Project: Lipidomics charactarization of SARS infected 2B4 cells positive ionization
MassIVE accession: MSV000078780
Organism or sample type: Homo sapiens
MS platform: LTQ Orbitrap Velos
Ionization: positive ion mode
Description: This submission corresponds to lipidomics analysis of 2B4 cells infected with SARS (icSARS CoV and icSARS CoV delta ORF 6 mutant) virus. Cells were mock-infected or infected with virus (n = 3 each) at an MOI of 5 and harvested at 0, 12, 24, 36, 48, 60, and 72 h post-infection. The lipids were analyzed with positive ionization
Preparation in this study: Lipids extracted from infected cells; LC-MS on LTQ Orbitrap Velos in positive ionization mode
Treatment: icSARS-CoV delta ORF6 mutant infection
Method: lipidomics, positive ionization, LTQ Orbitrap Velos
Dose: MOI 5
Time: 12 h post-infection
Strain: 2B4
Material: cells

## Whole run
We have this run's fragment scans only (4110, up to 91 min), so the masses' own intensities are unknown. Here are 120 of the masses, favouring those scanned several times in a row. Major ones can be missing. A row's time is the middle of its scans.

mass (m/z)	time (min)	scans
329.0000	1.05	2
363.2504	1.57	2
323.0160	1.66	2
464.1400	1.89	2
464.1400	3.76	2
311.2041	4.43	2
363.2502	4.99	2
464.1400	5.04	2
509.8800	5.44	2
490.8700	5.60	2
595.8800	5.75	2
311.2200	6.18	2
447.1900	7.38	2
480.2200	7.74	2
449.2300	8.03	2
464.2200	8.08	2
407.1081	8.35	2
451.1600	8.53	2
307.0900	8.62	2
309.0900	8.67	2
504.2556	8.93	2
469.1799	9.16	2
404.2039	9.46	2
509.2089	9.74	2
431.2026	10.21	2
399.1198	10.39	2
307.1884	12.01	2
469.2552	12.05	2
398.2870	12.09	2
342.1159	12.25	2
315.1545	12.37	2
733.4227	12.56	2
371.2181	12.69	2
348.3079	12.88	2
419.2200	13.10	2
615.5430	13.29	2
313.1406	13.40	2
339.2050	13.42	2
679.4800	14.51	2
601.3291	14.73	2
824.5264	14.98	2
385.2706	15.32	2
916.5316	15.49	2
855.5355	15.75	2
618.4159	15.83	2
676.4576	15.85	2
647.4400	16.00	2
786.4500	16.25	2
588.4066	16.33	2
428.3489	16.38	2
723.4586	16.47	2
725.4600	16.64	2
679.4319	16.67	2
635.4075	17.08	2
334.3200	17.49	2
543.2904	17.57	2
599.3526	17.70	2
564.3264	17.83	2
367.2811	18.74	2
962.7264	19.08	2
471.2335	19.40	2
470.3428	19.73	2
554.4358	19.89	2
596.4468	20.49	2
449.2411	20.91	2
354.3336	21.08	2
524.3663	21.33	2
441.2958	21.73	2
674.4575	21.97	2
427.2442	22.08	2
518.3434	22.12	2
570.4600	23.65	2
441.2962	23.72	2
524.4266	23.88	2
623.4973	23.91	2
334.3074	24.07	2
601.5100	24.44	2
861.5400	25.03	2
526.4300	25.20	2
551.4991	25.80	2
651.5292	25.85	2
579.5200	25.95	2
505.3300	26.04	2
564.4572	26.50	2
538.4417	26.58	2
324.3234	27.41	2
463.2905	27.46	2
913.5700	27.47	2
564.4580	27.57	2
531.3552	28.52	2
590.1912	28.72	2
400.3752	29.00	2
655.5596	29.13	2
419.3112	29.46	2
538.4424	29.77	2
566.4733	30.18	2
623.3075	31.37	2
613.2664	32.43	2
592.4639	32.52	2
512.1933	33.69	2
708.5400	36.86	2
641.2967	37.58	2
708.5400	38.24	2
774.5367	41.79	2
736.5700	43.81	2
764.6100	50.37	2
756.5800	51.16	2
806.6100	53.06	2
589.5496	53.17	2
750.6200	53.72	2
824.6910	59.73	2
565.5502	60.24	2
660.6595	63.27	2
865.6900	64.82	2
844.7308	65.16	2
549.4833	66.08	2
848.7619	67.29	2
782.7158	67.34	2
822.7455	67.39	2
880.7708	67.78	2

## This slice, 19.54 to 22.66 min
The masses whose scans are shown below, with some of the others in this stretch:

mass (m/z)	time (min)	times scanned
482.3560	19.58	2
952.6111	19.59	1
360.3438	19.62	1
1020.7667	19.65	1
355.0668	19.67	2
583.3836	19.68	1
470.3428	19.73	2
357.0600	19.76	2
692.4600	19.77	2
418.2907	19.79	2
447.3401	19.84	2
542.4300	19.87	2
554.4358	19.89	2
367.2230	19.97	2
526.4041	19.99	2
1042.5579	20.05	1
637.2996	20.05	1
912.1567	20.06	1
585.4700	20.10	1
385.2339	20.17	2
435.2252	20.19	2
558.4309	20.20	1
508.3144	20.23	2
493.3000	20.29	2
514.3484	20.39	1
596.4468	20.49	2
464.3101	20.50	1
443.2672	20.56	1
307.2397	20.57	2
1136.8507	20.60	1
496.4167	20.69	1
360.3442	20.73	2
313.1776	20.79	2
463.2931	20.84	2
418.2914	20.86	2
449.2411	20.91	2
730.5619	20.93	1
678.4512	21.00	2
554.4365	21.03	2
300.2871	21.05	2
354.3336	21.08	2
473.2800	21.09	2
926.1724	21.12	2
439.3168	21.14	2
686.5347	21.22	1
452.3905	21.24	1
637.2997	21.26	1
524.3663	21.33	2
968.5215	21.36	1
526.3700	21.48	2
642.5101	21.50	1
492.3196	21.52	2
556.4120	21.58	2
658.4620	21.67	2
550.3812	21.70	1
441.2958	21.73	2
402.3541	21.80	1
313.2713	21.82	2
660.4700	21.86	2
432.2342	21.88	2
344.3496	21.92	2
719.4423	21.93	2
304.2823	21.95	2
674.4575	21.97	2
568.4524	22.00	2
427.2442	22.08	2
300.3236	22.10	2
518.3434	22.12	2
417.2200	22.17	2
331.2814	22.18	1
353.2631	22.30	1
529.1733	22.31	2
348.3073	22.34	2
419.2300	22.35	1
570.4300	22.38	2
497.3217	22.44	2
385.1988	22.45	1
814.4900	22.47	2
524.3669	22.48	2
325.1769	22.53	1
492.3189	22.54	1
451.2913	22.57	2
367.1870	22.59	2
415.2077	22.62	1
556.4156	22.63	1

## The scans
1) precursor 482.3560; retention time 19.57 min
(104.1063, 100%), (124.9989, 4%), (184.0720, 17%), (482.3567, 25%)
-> Fragments: 184.0720 C5H15NO4P+, 104.1063 C5H14NO+. Probably LPC O-16:0, C24H52NO6P, as [M+H]+. Estimated probability 0.84.

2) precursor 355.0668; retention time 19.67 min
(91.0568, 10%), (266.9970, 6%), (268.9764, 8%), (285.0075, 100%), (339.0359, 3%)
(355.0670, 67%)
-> Likely siloxane background ion. Estimated probability 0.95.

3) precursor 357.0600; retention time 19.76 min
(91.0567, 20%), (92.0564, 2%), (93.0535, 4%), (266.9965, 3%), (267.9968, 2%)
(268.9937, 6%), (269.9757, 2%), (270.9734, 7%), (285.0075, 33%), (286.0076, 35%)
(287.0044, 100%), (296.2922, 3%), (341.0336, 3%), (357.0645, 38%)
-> Likely inorganic or metal-containing ion. A better scan would help confirm this. Estimated probability 0.68.

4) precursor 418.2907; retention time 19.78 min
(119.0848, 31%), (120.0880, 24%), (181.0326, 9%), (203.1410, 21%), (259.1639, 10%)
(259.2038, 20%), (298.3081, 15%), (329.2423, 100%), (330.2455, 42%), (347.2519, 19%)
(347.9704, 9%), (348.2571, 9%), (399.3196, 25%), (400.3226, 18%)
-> Ion formula probably C25H40NO4+. A better scan would help confirm this.

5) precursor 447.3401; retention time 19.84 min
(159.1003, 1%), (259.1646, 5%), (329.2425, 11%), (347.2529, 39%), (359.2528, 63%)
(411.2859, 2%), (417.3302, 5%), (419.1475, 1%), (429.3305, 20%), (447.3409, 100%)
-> Losses from the precursor: H2O to 429.3305. Ion formula probably C26H48NaO4+. A better scan would help confirm this. Estimated probability 0.79.
Structure candidates for C26H48O4 [M+Na]+, most likely first: DINCH, CC(C)CCCCCCOC(=O)C1CCCCC1C(=O)OCCCCCCC(C)C: 0.10; something else: 0.90

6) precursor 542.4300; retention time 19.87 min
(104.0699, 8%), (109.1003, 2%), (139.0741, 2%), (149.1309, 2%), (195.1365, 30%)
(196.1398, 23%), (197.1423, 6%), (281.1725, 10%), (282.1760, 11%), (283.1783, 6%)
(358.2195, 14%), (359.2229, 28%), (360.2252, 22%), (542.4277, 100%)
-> Small ions: 149.1309 C11H17+, 109.1003 C8H13+, 104.0699 C4H10NO2+. No confident formula. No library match.

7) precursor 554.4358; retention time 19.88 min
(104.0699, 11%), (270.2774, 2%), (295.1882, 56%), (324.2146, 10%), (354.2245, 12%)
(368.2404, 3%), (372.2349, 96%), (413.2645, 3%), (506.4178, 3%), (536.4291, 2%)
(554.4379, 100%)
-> Ion formula probably C32H60NO6+. A better scan would help confirm this. Estimated probability 0.76.

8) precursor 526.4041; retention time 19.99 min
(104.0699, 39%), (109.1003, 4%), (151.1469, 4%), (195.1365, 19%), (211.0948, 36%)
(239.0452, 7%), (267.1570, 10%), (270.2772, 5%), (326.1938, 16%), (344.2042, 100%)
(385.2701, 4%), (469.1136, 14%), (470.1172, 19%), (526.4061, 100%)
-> Ranked ion formulas (unconfirmed): C30H56NO6+ 0.85. If right, neutral C30H55NO6, [M+H]+. Assuming C30H56NO6+: fragment formulas: 344.2042 C17H30NO6+, 211.0948 C11H15O4+, 195.1365 C12H19O2+, 104.0699 C4H10NO2+. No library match.

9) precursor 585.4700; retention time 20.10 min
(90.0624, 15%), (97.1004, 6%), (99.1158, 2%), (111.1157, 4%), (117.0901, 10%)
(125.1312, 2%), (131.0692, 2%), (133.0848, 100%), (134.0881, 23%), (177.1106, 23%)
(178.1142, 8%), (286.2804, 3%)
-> Small ions: 97.1004 C7H13+. Ranked ion formulas (unconfirmed): C34H65O7+ 0.10. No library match.

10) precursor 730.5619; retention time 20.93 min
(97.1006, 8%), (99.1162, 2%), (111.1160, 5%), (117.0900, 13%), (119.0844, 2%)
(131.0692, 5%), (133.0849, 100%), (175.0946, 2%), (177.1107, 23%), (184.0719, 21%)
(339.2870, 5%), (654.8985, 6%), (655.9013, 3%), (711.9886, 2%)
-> Fragments: 177.1107 C8H17O4+, 133.0849 C6H13O3+, 117.0900 C6H13O2+. Tentatively CCCCCCCCCCCCCCCOCCOCCOCCOCCOCCOCCOCCOCCOCCOCCOCCO or a related isomer (C37H76O12, [M+NH4]+). Estimated probability 0.55.

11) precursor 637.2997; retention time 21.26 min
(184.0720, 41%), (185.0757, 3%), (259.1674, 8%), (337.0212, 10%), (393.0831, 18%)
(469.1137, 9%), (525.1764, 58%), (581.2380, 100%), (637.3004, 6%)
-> Losses from the precursor: C4H8 to 581.2380. Ranked ion formulas (unconfirmed): C27H50NaO15+ 0.10. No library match.

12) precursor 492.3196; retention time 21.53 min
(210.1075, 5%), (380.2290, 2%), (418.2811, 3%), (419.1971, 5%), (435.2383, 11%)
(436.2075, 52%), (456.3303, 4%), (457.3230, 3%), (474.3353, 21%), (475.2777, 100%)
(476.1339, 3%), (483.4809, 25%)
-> Ion formula C28H47NO4P+; adduct and structure open. Another ion of the same compound would help confirm this. Some main peaks are unassigned, so the spectrum may be mixed.

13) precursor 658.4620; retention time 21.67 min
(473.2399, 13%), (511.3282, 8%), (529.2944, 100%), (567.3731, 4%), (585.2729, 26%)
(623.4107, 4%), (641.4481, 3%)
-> Ion formula C39H64NO7+; adduct and structure open. A better scan would help confirm this. Some main peaks are unassigned, so the spectrum may be mixed.

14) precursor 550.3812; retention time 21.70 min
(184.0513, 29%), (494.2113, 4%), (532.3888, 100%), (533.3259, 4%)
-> Ion formula probably C28H57NO7P+. Some main peaks are unassigned, so the spectrum may be mixed.

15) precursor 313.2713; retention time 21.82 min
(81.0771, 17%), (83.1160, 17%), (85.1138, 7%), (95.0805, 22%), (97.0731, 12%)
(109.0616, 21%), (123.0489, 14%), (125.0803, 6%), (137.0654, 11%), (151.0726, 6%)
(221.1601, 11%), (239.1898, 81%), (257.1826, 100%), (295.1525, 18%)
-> Ion formula probably C19H37O3+. A better scan would help confirm this. Some main peaks are unassigned, so the spectrum may be mixed.

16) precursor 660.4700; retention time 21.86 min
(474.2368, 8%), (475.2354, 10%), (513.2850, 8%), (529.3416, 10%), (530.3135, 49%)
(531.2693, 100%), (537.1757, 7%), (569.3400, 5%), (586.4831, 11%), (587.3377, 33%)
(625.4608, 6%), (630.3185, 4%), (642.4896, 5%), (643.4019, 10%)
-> Ion formula probably C39H64NO7+. The selected precursor is its M+2 isotope peak.

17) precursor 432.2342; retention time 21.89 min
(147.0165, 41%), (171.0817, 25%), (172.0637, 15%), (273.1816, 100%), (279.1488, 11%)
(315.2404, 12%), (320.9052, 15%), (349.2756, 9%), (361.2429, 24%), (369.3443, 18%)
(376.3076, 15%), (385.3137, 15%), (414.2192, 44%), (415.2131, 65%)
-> Ion formula probably C24H34NO6+.

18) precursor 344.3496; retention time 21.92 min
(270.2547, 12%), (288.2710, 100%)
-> Ion formula C21H46NO2+; adduct and structure open. A better scan would help confirm this. Some main peaks are unassigned, so the spectrum may be mixed.

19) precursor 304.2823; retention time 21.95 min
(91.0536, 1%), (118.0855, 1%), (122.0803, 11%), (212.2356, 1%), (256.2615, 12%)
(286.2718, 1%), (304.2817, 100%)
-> Losses from the precursor: H2O to 286.2718. Assigned product ions: 286.2718 C17H36NO2+, 256.2615 C16H34NO+, 122.0803 C4H12NO3+. Tentatively N,N-bis(2-hydroxyethyl)tridecan-1-amine oxide, CCCCCCCCCCCCC[N+]([O-])(CCO)CCO or a related isomer (C17H37NO3, [M+H]+). Estimated probability 0.52.
Structure candidates for C17H37NO3 [M+H]+, most likely first: N,N-bis(2-hydroxyethyl)tridecan-1-amine oxide, CCCCCCCCCCCCC[N+]([O-])(CCO)CCO: 0.39; something else: 0.61

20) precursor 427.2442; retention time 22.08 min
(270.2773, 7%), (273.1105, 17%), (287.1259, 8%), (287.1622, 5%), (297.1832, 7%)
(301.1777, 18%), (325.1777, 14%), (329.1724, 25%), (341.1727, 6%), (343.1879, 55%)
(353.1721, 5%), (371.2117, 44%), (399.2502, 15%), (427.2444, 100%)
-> Losses from the precursor: CO to 399.2502. Assigned ions: 343.1879 C21H27O4+, 329.1724 C20H25O4+. Ion C26H35O5+, likely [M+H]+ of C26H34O5; structure open. Estimated probability 0.88.

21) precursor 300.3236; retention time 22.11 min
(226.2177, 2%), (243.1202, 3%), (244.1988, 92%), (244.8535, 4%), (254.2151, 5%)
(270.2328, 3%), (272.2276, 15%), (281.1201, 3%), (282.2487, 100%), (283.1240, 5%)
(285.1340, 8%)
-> Ion formula C19H42NO+; adduct and structure open. A better scan would help confirm this.

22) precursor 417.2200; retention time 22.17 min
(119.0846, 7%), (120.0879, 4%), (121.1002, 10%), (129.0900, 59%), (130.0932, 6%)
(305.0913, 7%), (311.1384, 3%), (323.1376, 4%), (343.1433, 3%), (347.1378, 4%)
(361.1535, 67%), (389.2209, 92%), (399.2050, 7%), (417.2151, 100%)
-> Small ions: 121.1002 C9H13+, 119.0846 C9H11+. No confident formula. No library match.

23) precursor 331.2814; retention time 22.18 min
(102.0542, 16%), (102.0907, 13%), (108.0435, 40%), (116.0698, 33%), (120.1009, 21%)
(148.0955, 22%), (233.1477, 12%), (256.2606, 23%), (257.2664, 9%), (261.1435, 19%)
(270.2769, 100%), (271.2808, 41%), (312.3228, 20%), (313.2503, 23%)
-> Ion formula probably C19H39O4+. A better scan would help confirm this.

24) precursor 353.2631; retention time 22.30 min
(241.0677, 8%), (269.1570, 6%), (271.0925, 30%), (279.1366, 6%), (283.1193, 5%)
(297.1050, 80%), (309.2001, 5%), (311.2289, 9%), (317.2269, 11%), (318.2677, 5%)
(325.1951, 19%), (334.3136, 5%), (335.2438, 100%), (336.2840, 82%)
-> Ion formula probably C19H38NaO4+. Another ion of the same compound would help confirm this. Some main peaks are unassigned, so the spectrum may be mixed.

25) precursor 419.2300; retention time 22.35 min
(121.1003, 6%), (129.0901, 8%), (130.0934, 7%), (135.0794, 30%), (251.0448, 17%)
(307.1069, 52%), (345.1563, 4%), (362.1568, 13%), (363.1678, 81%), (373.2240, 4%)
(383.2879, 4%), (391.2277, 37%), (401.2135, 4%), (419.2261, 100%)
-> Losses from the precursor: C4H8 to 363.1678. Small ions: 129.0901 C7H13O2+, 121.1003 C9H13+. No confident formula. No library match.

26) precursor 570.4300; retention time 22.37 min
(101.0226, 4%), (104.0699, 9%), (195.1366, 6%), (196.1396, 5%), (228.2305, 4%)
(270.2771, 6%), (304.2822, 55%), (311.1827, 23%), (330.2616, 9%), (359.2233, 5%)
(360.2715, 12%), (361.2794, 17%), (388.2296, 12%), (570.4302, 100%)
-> Small ions: 104.0699 C4H10NO2+, 101.0226 C4H5O3+. Ranked ion formulas (unconfirmed): C32H60NO7+ 0.86. If right, neutral C32H59NO7, [M+H]+. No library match.

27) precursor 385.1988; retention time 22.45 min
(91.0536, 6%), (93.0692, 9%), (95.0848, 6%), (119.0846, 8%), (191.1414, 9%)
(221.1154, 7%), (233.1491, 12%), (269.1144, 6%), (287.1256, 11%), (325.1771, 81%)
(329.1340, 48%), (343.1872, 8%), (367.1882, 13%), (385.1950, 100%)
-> Losses from the precursor: H2O to 367.1882, C2H4O2 to 325.1771. Small ions: 119.0846 C9H11+, 95.0848 C7H11+, 93.0692 C7H9+, 91.0536 C7H7+. No confident formula. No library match.

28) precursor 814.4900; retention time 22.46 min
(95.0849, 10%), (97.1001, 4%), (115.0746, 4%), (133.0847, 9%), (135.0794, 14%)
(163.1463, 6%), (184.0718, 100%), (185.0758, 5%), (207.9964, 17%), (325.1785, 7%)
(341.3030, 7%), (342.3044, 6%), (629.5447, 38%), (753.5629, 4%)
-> Small ions: 163.1463 C12H19+, 135.0794 C9H11O+, 95.0849 C7H11+. No confident formula. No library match.

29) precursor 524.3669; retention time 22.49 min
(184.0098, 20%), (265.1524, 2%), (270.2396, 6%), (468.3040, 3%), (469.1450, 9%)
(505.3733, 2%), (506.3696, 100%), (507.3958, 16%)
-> Ion formula probably C26H55NO7P+. Some main peaks are unassigned, so the spectrum may be mixed.

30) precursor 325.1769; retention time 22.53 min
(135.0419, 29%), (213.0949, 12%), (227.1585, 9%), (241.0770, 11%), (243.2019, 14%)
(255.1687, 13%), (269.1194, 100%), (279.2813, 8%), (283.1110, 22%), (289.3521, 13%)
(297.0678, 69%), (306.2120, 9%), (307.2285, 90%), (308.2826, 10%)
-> Ion formula probably C21H25O3+. A better scan would help confirm this.

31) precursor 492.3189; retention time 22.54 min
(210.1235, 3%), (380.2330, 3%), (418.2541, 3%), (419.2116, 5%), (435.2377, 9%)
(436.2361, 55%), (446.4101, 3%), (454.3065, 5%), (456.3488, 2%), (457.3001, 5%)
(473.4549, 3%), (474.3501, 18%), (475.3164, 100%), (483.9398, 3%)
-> Ion formula probably C28H47NO4P+. Another ion of the same compound would help confirm this. Estimated probability 0.89.

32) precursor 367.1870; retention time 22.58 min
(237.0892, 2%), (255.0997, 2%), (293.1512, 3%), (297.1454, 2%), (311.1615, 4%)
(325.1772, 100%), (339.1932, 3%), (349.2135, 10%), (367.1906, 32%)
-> Losses from the precursor: C2H2O to 325.1772. Ion formula probably C23H27O4+. Estimated probability 0.79.

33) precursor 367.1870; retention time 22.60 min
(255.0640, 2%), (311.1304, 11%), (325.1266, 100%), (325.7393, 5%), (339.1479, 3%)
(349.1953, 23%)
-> Ion formula probably C23H27O4+. A better scan would help confirm this. Some main peaks are unassigned, so the spectrum may be mixed.

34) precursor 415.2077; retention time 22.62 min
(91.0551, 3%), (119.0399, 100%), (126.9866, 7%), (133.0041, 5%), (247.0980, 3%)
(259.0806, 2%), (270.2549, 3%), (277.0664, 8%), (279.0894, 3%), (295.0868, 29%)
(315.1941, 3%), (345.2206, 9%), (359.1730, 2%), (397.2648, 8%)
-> Ion formula probably C24H31O6+. A better scan would help confirm this. Some main peaks are unassigned, so the spectrum may be mixed.

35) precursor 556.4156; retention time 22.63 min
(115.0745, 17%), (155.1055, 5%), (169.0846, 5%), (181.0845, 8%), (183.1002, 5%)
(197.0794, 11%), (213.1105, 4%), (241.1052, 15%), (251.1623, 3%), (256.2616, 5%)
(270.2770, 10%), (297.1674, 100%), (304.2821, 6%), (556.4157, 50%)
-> Assigned product ions: 297.1674 C16H25O5+, 241.1052 C12H17O5+, 115.0745 C6H11O2+. Ion formula probably C31H58NO7+. Estimated probability 0.64.

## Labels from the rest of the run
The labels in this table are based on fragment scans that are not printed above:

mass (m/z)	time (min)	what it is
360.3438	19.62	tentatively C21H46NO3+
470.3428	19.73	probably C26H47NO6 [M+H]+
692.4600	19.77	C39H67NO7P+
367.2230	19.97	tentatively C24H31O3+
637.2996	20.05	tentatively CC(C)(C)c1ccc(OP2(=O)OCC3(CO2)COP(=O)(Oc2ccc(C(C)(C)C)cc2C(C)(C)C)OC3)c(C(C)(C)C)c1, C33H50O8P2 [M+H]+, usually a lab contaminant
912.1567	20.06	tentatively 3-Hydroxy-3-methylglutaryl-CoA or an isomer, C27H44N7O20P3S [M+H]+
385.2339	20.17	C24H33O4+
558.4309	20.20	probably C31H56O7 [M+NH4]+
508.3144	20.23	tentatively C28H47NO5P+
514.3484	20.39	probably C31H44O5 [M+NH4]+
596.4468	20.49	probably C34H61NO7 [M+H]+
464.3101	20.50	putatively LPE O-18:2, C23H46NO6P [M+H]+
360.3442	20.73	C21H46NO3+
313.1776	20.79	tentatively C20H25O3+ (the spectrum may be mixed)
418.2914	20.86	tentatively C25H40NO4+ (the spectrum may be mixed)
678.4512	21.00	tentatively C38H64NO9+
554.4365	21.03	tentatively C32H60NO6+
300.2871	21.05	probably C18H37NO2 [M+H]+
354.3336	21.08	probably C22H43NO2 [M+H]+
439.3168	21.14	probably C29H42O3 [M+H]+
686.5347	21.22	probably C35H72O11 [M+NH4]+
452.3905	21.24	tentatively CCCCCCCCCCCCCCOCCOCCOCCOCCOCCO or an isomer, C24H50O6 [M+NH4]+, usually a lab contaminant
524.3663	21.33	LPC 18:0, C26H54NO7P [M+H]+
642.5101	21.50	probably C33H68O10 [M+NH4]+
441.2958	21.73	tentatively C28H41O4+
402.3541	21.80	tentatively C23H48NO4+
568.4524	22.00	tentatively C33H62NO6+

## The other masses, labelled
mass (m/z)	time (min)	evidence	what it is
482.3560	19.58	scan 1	likely LPC O-16:0, C24H52NO6P [M+H]+
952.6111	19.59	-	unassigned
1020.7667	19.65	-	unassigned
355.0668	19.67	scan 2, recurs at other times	probably a siloxane background ion (perhaps background, or a peak's tail)
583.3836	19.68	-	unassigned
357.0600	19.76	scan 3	probably an inorganic or metal-containing ion
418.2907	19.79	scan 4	tentatively C25H40NO4+
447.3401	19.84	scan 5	tentatively C26H48NaO4+
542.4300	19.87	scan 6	unassigned
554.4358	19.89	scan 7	tentatively C32H60NO6+
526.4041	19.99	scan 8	unassigned
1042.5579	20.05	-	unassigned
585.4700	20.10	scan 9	unassigned
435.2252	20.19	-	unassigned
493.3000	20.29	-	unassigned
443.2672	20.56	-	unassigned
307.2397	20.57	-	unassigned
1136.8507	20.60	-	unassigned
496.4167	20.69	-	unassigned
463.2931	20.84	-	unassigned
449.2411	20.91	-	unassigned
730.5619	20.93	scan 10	tentatively CCCCCCCCCCCCCCCOCCOCCOCCOCCOCCOCCOCCOCCOCCOCCOCCO or an isomer, C37H76O12 [M+NH4]+, usually a lab contaminant
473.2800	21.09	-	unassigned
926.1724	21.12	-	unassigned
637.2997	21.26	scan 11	unassigned
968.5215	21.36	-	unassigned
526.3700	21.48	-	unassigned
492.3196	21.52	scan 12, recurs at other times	probably C28H47NO4P+ (the spectrum may be mixed) (perhaps background, or a peak's tail)
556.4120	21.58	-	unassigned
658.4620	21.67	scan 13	probably C39H64NO7+ (the spectrum may be mixed)
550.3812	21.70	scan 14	tentatively C28H57NO7P+ (the spectrum may be mixed)
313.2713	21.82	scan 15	tentatively C19H37O3+ (the spectrum may be mixed)
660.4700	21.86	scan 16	perhaps an isotope peak of C39H64NO7+
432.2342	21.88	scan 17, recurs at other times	tentatively C24H34NO6+ (perhaps background, or a peak's tail)
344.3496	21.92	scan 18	probably C21H46NO2+ (the spectrum may be mixed)
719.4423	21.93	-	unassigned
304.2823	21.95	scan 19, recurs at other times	tentatively N,N-bis(2-hydroxyethyl)tridecan-1-amine oxide or an isomer, C17H37NO3 [M+H]+, usually a lab contaminant (perhaps background, or a peak's tail)
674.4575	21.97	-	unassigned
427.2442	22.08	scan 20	probably C26H34O5 [M+H]+
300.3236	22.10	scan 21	probably C19H42NO+
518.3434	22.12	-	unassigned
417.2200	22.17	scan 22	unassigned
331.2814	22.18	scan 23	tentatively C19H39O4+
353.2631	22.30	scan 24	tentatively C19H38NaO4+ (the spectrum may be mixed)
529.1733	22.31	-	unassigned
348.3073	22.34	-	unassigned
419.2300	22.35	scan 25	unassigned
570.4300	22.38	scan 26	unassigned
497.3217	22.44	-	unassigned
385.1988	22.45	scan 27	unassigned
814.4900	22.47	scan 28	unassigned
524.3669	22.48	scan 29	tentatively C26H55NO7P+ (the spectrum may be mixed)
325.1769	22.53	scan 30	tentatively C21H25O3+
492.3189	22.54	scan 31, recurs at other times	tentatively C28H47NO4P+ (perhaps background, or a peak's tail)
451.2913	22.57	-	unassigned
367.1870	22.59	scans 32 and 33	tentatively C23H27O4+
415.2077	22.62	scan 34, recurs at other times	tentatively C24H31O6+ (the spectrum may be mixed) (perhaps background, or a peak's tail)
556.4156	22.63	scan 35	tentatively C31H58NO7+